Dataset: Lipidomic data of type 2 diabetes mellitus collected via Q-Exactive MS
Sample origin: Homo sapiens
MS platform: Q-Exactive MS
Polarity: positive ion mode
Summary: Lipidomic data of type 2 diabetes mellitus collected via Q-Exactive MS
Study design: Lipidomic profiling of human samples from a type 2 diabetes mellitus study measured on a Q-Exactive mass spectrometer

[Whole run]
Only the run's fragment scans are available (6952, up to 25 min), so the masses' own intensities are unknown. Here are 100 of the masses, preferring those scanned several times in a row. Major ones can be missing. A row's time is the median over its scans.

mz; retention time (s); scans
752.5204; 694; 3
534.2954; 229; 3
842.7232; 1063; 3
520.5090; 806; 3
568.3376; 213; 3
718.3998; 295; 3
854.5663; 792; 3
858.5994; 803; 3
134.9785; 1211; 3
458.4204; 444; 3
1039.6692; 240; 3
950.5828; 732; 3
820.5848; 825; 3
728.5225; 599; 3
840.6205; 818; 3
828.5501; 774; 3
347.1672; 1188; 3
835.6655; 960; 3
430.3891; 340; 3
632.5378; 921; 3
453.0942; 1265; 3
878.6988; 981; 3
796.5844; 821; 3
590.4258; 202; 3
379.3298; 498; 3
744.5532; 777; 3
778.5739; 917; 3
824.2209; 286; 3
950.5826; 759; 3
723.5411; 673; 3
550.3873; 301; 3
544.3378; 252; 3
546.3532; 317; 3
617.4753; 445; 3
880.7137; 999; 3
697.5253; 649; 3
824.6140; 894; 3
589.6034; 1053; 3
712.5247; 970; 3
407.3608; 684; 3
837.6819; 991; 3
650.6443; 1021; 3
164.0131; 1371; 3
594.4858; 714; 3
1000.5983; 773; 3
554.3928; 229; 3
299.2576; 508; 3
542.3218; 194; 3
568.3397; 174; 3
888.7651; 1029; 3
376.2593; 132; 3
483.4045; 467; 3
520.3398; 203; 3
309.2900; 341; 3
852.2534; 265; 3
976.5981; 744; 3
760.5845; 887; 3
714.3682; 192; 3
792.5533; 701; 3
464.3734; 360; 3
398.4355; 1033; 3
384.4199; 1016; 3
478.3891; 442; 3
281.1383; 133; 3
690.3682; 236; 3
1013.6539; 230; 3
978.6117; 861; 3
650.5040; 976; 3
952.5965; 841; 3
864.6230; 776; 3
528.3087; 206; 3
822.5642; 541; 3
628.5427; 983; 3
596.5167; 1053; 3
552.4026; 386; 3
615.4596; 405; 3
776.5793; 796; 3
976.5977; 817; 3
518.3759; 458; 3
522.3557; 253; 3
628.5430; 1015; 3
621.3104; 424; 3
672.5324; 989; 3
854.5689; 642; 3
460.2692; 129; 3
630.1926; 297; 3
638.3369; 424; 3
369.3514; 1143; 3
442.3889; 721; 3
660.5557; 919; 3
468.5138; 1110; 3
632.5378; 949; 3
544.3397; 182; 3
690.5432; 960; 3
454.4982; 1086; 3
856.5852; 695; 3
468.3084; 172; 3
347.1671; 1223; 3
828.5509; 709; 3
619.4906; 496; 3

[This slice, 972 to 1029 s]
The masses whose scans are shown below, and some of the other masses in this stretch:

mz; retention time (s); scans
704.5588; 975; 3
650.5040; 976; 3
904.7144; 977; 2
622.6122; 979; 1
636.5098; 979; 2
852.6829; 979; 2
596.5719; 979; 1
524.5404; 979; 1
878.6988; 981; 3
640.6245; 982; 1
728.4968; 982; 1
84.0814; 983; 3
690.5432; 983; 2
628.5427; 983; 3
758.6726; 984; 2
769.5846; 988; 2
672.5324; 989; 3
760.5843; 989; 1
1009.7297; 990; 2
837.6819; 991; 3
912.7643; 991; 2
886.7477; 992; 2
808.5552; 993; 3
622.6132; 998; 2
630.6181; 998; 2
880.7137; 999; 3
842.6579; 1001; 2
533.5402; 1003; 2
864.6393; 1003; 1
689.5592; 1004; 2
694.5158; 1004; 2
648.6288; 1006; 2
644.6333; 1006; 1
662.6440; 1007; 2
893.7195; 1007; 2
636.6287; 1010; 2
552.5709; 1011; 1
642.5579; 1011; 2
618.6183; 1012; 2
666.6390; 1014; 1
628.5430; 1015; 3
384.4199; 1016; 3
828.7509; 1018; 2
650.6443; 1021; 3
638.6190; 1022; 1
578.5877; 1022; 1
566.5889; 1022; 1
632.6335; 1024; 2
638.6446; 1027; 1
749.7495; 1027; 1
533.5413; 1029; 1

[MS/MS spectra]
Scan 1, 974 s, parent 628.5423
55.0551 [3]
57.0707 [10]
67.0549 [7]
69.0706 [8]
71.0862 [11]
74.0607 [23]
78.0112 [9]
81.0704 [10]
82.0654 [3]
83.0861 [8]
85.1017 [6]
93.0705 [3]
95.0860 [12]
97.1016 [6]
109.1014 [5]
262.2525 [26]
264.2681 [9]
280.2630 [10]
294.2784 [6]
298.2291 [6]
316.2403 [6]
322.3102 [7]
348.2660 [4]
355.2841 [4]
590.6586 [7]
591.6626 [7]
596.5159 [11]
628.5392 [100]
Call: Small ions: 109.1014 C8H13+, 97.1016 C7H13+, 95.0860 C7H11+, 93.0705 C7H9+, 85.1017 C6H13+, 83.0861 C6H11+, 82.0654 C5H8N+, 81.0704 C6H9+, 74.0607 C3H8NO+, 71.0862 C5H11+, 69.0706 C5H9+, 67.0549 C5H7+.

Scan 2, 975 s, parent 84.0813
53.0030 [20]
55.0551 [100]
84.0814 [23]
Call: Best ion formula, uncertain: C5H10N+.
Peak assignments:
  m/z 55.0551 C4H7+ loss of CH3N
  m/z 84.0814 C5H10N+ (precursor)

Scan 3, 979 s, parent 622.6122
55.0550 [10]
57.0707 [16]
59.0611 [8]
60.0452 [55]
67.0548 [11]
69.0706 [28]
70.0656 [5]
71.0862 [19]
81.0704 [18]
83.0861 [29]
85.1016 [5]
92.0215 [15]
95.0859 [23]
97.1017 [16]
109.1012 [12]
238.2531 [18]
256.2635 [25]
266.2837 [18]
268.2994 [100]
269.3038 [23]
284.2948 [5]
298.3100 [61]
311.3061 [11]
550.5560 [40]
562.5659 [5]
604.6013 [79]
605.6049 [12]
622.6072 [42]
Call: Best ion formula, uncertain: C40H80NO3+.

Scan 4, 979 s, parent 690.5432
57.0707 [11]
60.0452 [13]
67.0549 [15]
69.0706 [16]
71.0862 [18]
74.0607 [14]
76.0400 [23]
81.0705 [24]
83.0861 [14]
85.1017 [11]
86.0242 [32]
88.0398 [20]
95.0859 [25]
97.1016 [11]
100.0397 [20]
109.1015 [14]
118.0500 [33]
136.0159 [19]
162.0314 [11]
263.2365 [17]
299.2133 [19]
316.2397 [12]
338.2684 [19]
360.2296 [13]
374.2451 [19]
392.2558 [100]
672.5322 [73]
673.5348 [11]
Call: Small ions: 118.0500 C4H8NO3+, 109.1015 C8H13+, 100.0397 C4H6NO2+, 97.1016 C7H13+, 95.0859 C7H11+, 88.0398 C3H6NO2+, 86.0242 C3H4NO2+, 85.1017 C6H13+, 83.0861 C6H11+, 81.0705 C6H9+, 76.0400 C2H6NO2+, 74.0607 C3H8NO+, 71.0862 C5H11+, 69.0706 C5H9+, 67.0549 C5H7+.

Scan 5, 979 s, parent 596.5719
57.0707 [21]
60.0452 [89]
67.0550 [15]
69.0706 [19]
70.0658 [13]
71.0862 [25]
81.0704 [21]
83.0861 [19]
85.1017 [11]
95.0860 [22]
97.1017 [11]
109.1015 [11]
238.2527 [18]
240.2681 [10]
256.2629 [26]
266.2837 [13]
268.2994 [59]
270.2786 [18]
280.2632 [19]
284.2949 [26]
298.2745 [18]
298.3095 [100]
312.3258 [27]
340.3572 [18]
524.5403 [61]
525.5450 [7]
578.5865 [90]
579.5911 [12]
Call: Small ions: 109.1015 C8H13+, 97.1017 C7H13+, 95.0860 C7H11+, 85.1017 C6H13+, 83.0861 C6H11+, 81.0704 C6H9+, 71.0862 C5H11+, 70.0658 C4H8N+, 69.0706 C5H9+, 67.0550 C5H7+.

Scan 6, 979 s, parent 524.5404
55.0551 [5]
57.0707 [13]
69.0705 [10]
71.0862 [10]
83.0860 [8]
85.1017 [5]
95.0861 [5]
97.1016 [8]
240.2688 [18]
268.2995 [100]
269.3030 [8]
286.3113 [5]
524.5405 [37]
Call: C34H70NO2+; most likely C34H69NO2 as [M+H]+. No structure assigned.

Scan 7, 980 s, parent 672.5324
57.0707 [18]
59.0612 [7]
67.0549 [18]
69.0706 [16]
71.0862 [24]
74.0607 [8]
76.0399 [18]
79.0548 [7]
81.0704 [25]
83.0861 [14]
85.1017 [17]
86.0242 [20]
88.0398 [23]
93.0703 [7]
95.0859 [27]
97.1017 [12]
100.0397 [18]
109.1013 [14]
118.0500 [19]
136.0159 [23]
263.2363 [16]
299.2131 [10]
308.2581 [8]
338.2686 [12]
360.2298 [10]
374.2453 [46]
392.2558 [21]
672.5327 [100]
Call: Small ions: 118.0500 C4H8NO3+, 109.1013 C8H13+, 100.0397 C4H6NO2+, 97.1017 C7H13+, 95.0859 C7H11+, 93.0703 C7H9+, 88.0398 C3H6NO2+, 86.0242 C3H4NO2+, 85.1017 C6H13+, 83.0861 C6H11+, 81.0704 C6H9+, 79.0548 C6H7+, 76.0399 C2H6NO2+, 74.0607 C3H8NO+, 71.0862 C5H11+, 69.0706 C5H9+, 67.0549 C5H7+.

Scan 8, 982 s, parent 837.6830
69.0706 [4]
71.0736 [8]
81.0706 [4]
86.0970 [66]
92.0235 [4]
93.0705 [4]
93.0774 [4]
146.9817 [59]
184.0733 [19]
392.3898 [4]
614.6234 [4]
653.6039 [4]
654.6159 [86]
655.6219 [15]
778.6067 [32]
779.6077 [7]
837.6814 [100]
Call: Probably SM 42:1;O2, C47H95N2O6P, as [M+Na]+.
Peak assignments:
  m/z 69.0706 C5H9+
  m/z 81.0706 C6H9+
  m/z 86.0970 C5H12N+
  m/z 93.0705 C7H9+
  m/z 146.9817 C2H5NaO4P+
  m/z 392.3898 C26H50NO+
  m/z 654.6159 C42H81NNaO2+ loss of C5H14NO4P
  m/z 837.6814 C47H95N2NaO6P+ (precursor)

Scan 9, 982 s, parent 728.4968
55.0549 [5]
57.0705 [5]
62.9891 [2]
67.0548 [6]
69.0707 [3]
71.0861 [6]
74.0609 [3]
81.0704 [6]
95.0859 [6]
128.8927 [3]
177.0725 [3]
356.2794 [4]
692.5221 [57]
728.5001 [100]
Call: Losses from the precursor: HCl to 692.5221. Small ions: 95.0859 C7H11+, 81.0704 C6H9+, 71.0861 C5H11+, 67.0548 C5H7+, 57.0705 C4H9+, 55.0549 C4H7+.

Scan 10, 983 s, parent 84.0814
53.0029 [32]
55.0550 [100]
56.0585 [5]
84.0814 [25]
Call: Best ion formula, uncertain: C5H10N+.
Peak assignments:
  m/z 55.0550 C4H7+ loss of CH3N
  m/z 84.0814 C5H10N+ (precursor)

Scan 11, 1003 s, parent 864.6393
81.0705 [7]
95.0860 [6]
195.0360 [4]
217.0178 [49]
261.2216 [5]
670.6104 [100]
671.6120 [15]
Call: Small ions: 95.0860 C7H11+, 81.0705 C6H9+.

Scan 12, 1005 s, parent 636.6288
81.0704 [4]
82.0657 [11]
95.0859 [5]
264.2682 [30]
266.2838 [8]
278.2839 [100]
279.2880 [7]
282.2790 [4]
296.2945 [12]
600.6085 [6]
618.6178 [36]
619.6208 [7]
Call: Composition C41H82NO3+; not identified further.

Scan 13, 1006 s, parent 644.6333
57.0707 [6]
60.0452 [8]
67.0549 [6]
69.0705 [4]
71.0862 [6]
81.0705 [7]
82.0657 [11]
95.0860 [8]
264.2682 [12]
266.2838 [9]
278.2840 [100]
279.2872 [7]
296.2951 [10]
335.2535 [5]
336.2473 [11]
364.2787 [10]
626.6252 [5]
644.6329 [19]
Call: Composition C43H82NO2+; not identified further.

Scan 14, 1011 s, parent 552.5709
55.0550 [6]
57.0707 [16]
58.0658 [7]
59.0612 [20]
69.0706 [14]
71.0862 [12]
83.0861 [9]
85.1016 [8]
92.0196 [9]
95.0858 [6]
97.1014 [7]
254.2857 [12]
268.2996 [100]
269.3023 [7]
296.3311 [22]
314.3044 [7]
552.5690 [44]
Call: Best ion formula, uncertain: C36H74NO2+.

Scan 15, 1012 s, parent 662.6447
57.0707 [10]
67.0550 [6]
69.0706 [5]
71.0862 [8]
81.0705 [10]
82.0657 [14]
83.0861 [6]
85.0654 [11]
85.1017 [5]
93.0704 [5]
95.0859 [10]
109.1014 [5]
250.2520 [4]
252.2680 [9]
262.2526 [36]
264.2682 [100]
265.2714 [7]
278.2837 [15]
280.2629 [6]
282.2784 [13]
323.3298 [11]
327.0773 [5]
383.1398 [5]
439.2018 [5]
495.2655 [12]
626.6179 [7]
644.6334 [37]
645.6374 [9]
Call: Level 3: Cer 43:2;O2 | C43H83NO3 | [M+H]+.
Peak assignments:
  m/z 57.0707 C4H9+
  m/z 67.0550 C5H7+
  m/z 69.0706 C5H9+
  m/z 71.0862 C5H11+
  m/z 81.0705 C6H9+
  m/z 82.0657 C5H8N+
  m/z 83.0861 C6H11+
  m/z 85.0654 C5H9O+
  m/z 85.1017 C6H13+
  m/z 93.0704 C7H9+
  m/z 95.0859 C7H11+
  m/z 109.1014 C8H13+

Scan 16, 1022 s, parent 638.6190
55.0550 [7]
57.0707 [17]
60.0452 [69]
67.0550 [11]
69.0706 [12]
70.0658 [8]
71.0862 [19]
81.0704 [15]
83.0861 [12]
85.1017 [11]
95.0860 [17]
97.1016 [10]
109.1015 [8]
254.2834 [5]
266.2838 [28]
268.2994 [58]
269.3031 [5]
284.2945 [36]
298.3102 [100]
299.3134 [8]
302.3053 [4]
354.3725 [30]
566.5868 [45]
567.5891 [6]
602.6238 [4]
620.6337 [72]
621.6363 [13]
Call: Small ions: 109.1015 C8H13+, 97.1016 C7H13+, 95.0860 C7H11+, 85.1017 C6H13+, 83.0861 C6H11+, 81.0704 C6H9+, 71.0862 C5H11+, 70.0658 C4H8N+, 69.0706 C5H9+, 67.0550 C5H7+.

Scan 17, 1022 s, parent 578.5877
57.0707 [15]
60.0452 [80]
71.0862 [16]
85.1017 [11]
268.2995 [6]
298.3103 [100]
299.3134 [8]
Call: Best ion formula, uncertain: C38H76NO2+. This spectrum alone may not be enough to confirm it.
Peak assignments:
  m/z 57.0707 C4H9+
  m/z 60.0452 C2H6NO+
  m/z 71.0862 C5H11+
  m/z 85.1017 C6H13+

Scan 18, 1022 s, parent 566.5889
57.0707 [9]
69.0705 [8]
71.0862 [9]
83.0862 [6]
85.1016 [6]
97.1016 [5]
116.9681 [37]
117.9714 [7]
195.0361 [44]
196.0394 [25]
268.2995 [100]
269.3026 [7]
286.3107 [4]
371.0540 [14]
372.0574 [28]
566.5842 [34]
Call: Small ions: 97.1016 C7H13+, 85.1016 C6H13+, 83.0862 C6H11+, 71.0862 C5H11+, 69.0705 C5H9+.

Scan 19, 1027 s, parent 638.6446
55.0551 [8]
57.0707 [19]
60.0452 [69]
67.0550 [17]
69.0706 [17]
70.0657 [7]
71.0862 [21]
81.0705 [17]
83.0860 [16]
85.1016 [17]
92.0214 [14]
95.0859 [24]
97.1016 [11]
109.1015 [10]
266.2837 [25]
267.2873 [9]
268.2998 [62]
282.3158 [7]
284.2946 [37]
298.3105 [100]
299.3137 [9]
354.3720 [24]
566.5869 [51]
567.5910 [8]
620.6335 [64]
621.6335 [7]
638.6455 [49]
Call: A weak lead: Cer 41:0;O2, C41H83NO3, [M+H]+.
Peak assignments:
  m/z 55.0551 C4H7+
  m/z 57.0707 C4H9+
  m/z 60.0452 C2H6NO+
  m/z 67.0550 C5H7+
  m/z 69.0706 C5H9+
  m/z 70.0657 C4H8N+
  m/z 71.0862 C5H11+
  m/z 81.0705 C6H9+
  m/z 83.0860 C6H11+
  m/z 85.1016 C6H13+
  m/z 95.0859 C7H11+
  m/z 97.1016 C7H13+
  m/z 109.1015 C8H13+
  m/z 268.2998 C18H38N+
  m/z 282.3158 C19H40N+
  m/z 298.3105 C19H40NO+
  m/z 566.5869 C37H76NO2+ loss of C4H8O
  m/z 638.6455 C41H84NO3+ (precursor)

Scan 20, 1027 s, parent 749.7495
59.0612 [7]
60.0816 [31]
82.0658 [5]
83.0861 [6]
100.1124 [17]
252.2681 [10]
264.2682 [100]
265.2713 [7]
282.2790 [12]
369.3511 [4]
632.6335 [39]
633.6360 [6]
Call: Best ion formula, uncertain: C48H97N2O3+.

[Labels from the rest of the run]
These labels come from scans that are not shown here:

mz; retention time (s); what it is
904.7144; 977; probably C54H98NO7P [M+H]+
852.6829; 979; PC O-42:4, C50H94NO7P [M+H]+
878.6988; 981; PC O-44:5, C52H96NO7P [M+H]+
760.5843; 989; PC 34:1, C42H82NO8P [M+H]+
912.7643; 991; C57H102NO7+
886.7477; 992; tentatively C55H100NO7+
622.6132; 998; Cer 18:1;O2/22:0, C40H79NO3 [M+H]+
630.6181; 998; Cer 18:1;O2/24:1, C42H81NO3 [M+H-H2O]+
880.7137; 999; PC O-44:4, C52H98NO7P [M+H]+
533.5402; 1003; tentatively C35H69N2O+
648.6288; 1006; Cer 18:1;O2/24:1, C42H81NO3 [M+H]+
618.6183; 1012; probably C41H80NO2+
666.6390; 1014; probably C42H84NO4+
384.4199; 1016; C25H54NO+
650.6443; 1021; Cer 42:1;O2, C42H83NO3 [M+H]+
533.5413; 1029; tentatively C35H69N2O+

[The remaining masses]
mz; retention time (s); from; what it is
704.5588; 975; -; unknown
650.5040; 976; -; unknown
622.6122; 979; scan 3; tentatively C40H80NO3+
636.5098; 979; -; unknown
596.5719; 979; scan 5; unknown
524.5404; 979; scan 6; probably C34H69NO2 [M+H]+
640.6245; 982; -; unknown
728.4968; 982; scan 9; unknown
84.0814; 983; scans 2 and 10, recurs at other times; tentatively C5H10N+ (perhaps background, or a peak's tail)
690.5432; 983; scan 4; unknown
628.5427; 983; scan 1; unknown
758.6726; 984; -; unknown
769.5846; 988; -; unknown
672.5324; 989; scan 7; unknown
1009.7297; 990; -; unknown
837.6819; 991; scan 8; likely SM 42:1;O2, C47H95N2O6P [M+Na]+
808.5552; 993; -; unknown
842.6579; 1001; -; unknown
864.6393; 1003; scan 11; unknown
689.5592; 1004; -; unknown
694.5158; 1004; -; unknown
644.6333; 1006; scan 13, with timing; probably [M+H-H2O]+ of the molecule that gives 662.6440 (Cer 43:2;O2)
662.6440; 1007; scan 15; Cer 43:2;O2, C43H83NO3 [M+H]+
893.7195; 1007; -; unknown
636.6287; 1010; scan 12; probably C41H82NO3+
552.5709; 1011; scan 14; tentatively C36H74NO2+
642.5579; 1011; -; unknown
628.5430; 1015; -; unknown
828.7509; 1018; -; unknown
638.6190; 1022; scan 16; unknown
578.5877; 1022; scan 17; tentatively C38H76NO2+
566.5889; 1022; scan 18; unknown
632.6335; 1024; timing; probably [M+H-H2O]+ of the molecule that gives 650.6443 (Cer 42:1;O2)
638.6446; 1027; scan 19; tentatively Cer 41:0;O2, C41H83NO3 [M+H]+
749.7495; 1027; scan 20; tentatively C48H97N2O3+

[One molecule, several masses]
- At 1007 s, 2 masses probably come from one molecule, Cer 43:2;O2 (C43H83NO3): 662.6440 [M+H]+ and 644.6333 [M+H-H2O]+.
- At 1021 s, 2 masses probably come from one molecule, Cer 42:1;O2 (C42H83NO3): 650.6443 [M+H]+ and 632.6335 [M+H-H2O]+.